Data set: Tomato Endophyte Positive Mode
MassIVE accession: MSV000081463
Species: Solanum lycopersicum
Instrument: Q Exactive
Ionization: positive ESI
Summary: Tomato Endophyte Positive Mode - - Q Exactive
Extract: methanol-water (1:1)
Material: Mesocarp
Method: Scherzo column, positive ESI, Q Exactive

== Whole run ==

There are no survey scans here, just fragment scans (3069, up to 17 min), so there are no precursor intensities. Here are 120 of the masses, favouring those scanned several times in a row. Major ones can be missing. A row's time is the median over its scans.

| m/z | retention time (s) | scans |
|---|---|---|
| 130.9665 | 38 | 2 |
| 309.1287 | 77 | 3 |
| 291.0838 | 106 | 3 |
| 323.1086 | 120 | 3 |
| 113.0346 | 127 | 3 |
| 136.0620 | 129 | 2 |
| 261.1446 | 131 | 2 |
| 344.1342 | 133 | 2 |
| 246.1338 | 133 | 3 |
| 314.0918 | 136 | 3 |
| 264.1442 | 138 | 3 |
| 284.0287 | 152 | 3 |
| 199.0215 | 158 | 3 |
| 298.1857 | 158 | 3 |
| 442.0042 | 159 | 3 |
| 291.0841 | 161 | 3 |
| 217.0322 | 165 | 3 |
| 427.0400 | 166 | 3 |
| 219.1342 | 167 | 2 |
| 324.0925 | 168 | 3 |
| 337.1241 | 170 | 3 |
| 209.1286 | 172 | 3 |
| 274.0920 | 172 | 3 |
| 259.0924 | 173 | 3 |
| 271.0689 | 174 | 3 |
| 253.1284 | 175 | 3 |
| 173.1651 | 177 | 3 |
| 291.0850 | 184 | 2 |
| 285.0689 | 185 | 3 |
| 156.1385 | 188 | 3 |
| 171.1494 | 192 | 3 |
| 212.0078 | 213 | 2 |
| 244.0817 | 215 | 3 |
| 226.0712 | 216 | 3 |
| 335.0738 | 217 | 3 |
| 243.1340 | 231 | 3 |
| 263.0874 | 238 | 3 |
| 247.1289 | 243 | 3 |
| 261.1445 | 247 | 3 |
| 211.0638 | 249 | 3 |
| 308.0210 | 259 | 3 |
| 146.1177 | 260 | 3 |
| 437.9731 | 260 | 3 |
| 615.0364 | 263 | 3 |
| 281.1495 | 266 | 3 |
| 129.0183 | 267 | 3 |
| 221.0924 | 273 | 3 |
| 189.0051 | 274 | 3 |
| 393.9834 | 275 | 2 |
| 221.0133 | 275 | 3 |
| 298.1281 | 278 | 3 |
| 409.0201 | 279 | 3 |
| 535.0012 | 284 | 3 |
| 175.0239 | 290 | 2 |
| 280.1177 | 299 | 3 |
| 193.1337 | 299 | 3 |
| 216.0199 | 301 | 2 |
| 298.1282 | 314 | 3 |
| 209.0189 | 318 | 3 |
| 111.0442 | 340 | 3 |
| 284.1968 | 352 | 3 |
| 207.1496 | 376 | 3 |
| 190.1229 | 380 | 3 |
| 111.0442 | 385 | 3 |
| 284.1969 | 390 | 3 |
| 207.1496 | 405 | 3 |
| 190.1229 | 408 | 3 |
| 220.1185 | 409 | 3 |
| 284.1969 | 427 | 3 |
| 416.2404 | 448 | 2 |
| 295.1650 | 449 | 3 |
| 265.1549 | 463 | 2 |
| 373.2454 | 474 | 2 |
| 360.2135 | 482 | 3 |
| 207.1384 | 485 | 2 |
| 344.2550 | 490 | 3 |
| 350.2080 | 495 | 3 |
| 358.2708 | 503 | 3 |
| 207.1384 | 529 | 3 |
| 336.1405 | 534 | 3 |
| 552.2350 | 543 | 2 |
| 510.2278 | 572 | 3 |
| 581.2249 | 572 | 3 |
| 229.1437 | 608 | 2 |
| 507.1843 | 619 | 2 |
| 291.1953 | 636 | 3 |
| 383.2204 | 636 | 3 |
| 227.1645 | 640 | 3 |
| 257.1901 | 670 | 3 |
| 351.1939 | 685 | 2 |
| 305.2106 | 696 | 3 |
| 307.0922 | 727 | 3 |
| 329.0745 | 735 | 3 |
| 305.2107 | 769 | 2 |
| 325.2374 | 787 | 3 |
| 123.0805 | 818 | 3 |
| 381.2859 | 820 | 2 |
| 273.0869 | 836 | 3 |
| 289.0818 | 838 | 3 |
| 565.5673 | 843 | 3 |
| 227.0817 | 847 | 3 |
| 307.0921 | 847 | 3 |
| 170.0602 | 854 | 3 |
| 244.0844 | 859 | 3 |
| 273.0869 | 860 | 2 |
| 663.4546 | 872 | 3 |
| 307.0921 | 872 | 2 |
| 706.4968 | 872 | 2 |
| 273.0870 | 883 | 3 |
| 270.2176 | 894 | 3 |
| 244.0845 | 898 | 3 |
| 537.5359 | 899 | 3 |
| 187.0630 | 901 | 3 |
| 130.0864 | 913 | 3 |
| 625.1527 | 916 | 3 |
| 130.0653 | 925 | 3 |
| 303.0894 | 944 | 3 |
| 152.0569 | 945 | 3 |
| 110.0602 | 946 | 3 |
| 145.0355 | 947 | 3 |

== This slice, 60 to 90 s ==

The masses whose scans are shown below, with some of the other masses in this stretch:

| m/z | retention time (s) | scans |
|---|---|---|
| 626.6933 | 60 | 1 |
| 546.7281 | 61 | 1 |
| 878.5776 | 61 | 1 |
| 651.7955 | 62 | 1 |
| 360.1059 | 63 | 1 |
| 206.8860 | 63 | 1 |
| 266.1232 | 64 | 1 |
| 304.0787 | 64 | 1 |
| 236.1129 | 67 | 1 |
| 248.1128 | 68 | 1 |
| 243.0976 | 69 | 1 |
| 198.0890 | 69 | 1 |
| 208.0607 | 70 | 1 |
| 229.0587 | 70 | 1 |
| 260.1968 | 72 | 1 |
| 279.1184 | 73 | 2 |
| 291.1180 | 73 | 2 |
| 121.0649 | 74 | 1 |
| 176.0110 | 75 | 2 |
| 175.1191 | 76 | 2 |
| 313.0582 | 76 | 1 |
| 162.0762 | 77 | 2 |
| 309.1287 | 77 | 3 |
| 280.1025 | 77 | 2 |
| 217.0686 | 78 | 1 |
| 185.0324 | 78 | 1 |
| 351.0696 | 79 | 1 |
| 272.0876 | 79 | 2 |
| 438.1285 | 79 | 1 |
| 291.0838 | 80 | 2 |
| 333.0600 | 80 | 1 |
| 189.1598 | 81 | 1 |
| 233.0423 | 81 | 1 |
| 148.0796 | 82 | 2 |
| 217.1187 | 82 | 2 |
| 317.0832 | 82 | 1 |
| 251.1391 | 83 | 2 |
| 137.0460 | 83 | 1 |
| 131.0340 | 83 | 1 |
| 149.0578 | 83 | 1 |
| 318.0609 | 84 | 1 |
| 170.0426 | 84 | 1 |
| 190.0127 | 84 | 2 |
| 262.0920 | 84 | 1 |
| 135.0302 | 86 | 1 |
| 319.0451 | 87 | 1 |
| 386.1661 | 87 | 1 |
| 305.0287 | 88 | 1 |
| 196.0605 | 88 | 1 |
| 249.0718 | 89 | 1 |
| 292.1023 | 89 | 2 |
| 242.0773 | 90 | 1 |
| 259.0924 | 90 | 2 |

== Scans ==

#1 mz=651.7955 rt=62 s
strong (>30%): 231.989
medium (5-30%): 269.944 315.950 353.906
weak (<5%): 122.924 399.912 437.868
Likely inorganic or metal-containing ion. Estimated probability 0.80.

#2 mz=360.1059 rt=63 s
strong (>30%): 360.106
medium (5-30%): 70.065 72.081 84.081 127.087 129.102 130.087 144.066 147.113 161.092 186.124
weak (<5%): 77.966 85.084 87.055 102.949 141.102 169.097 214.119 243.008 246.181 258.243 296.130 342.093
Low-mass fragments fit 161.092 C6H13N2O3+, 147.113 C6H15N2O2+, 144.066 C6H10NO3+, 141.102 C7H13N2O+, 130.087 C6H12NO2+, 129.102 C6H13N2O+, 84.081 C5H10N+, 72.081 C4H10N+, 70.065 C4H8N+. Often a marker: 84.081 (lysine or pipecolate immonium), 70.065 (proline immonium); isomers are possible.

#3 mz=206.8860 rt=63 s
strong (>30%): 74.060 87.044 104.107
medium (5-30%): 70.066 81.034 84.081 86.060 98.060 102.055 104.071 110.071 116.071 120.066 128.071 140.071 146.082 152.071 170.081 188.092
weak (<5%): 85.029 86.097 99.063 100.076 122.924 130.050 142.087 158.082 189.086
Unassigned.

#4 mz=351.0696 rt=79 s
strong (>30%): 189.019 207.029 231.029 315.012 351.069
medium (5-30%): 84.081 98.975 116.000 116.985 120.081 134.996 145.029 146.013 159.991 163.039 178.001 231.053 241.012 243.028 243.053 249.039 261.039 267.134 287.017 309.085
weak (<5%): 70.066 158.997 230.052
Reads as calcium adduct ion (CaC8H20N2O9Na+). Estimated probability 0.58.

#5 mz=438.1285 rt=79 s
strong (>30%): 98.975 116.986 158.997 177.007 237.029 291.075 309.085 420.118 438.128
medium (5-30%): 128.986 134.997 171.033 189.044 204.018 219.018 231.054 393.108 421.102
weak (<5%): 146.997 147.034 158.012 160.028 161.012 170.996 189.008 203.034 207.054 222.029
Likely metal adduct ion. Estimated probability 0.72.

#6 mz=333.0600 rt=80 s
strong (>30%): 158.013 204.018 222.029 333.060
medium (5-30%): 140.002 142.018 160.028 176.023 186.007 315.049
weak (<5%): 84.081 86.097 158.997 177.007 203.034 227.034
Likely metal adduct ion. Estimated probability 0.72.

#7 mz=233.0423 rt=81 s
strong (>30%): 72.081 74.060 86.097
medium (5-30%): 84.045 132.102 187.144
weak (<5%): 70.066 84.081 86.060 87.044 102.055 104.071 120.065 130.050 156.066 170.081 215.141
Low-mass fragments fit 84.045 C4H6NO+, 74.060 C3H8NO+, 72.081 C4H10N+. Candidate ion formulas, none certain: C8H13N2O2S2+, score 0.15.

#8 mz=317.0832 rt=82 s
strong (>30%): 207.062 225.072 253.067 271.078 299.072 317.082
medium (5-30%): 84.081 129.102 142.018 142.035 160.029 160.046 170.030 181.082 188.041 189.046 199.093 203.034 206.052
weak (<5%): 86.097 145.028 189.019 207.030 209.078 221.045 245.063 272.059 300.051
Neutral losses: H2O to 299.072, CH2O2 to 271.078, CH2O2 + H2O to 253.067, C5H7NO3 to 188.041. Low-mass fragments fit 84.081 C5H10N+.

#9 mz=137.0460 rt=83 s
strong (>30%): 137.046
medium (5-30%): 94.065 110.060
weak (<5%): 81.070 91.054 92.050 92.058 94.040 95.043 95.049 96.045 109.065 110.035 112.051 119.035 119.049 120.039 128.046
C5H5N4O+; most likely C5H4N4O as [M+H]+. No structure assigned.

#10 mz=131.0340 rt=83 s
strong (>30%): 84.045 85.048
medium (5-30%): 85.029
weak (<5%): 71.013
C5H7O4+; most likely C5H6O4 as [M+H]+. No structure assigned. Much of the strong signal is not assigned to this ion.

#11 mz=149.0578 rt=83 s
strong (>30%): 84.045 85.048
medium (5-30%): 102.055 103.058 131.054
Low-mass fragments fit 102.055 C4H8NO2+, 84.045 C4H6NO+. Often a marker: 84.045 (glutamate or glutamine fragment); isomers are possible.

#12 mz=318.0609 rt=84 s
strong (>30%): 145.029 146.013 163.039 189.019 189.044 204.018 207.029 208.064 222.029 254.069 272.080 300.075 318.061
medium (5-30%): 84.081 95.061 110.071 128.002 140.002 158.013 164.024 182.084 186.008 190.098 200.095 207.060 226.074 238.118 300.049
Neutral losses: C5H7NO3 to 189.019. Low-mass fragments fit 110.071 C5H8N3+, 95.061 C5H7N2+, 84.081 C5H10N+.

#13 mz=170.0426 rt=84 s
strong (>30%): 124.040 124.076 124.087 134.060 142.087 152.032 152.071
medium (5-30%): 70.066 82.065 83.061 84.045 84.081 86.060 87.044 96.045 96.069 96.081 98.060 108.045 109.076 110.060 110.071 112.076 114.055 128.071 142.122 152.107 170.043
Composition C5H9NNaO4+; not identified further. Much of the strong signal is not assigned to this ion.

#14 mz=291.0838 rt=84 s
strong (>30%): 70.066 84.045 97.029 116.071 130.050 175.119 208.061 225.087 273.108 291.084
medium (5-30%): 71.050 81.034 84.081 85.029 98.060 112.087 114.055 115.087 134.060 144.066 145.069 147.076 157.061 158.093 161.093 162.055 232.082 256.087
Low-mass fragments fit 157.061 C6H9N2O3+, 147.076 C5H11N2O3+, 144.066 C6H10NO3+, 130.050 C5H8NO3+, 116.071 C5H10NO2+, 115.087 C5H11N2O+, 114.055 C5H8NO2+, 112.087 C5H10N3+, 98.060 C5H8NO+, 97.029 C5H5O2+, 85.029 C4H5O2+, 84.081 C5H10N+, 84.045 C4H6NO+, 81.034 C5H5O+, 71.050 C4H7O+, 70.066 C4H8N+. Often a marker: 84.081 (lysine or pipecolate immonium), 84.045 (glutamate or glutamine fragment), 70.066 (proline immonium); isomers are possible.

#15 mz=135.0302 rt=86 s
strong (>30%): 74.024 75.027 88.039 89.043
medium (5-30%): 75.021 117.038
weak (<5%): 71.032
Ion formula probably C5H3N4O+. Another ion of the same compound would help confirm this. Much of the strong signal is not assigned to this ion.

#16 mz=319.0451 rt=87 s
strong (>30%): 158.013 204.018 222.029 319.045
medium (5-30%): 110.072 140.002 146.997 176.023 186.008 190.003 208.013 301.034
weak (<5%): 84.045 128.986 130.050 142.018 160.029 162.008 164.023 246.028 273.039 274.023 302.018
Likely metal adduct ion. Estimated probability 0.65.

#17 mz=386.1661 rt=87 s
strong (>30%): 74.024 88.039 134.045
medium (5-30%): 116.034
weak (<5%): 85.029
Low-mass fragments fit 116.034 C4H6NO3+, 88.039 C3H6NO2+, 74.024 C2H4NO2+.

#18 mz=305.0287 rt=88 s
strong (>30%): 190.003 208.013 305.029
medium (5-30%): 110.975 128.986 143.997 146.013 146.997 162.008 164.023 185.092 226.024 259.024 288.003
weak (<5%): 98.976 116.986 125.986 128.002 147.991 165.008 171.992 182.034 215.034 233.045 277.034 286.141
Likely metal adduct ion. Estimated probability 0.67.

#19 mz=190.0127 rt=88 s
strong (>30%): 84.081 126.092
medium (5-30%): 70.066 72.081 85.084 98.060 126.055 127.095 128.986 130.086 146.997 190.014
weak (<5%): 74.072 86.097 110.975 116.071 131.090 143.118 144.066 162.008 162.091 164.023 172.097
Ion formula probably C5H5KN5O+. Another ion of the same compound would help confirm this. Much of the strong signal is not assigned to this ion.

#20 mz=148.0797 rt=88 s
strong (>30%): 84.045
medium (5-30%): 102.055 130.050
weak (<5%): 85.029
[M+H]+ of C5H10N2O3, probably Glutamine, NC(=O)CCC(N)C(=O)O. The selected precursor is its M+1 isotope peak. Estimated probability 0.83.

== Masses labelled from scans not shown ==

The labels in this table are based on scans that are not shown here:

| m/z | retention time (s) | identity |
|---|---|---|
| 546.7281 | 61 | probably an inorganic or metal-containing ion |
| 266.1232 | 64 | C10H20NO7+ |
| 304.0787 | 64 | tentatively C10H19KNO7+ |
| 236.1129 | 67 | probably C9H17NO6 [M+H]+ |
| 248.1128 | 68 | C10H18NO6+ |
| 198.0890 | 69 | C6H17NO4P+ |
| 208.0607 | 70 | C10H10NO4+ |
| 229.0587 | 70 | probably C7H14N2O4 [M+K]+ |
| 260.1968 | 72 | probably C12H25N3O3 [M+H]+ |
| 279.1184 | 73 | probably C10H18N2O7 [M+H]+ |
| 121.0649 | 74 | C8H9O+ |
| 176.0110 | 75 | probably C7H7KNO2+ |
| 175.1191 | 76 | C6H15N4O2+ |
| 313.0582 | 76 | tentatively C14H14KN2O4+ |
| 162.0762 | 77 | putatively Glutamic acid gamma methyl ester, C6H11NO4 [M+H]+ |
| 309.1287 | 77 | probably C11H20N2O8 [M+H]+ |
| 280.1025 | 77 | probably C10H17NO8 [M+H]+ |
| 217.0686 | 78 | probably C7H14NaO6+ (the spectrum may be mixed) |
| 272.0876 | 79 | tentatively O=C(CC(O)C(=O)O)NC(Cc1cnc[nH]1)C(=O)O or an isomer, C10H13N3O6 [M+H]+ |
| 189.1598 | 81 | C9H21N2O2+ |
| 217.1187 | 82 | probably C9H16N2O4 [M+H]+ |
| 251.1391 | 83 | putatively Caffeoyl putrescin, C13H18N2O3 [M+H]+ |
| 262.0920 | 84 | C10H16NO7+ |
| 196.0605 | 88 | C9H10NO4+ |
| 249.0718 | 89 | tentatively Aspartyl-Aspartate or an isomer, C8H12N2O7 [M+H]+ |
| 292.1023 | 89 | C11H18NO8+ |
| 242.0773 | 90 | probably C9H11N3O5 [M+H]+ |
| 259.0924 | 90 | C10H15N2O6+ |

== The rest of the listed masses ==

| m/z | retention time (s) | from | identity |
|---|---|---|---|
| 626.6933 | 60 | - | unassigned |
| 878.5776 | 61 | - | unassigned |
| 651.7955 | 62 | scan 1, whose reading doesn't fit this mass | unassigned |
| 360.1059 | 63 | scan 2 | unassigned |
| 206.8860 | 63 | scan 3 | unassigned |
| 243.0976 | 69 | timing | probably [M+H-2H2O]+ of the molecule that gives 279.1184 (C10H18N2O7) |
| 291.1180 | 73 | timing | probably [M+H-H2O]+ of the molecule that gives 309.1287 (C11H20N2O8) |
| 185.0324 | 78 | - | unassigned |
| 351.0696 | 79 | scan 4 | probably a calcium adduct ion |
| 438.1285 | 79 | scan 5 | probably a metal adduct ion |
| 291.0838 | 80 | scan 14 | unassigned |
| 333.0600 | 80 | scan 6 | probably a metal adduct ion |
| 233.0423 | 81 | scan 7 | unassigned |
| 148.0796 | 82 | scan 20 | perhaps an isotope peak of C5H11N2O3+ |
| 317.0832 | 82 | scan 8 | unassigned |
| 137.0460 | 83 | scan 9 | probably C5H4N4O [M+H]+ |
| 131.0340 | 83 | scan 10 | probably C5H6O4 [M+H]+ (the spectrum may be mixed) |
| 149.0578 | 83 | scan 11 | unassigned |
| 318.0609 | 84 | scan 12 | unassigned |
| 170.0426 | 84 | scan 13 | probably C5H9NNaO4+ (the spectrum may be mixed) |
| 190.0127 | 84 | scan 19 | tentatively C5H5KN5O+ (the spectrum may be mixed) |
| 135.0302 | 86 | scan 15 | tentatively C5H3N4O+ (the spectrum may be mixed) |
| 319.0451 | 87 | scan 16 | probably a metal adduct ion |
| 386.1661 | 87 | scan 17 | unassigned |
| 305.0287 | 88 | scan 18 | probably a metal adduct ion |

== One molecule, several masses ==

- At 73 s, 2 masses probably come from one molecule, C10H18N2O7: 279.1184 [M+H]+ and 243.0976 [M+H-2H2O]+.
- At 77 s, 2 masses probably come from one molecule, C11H20N2O8: 309.1287 [M+H]+ and 291.1180 [M+H-H2O]+.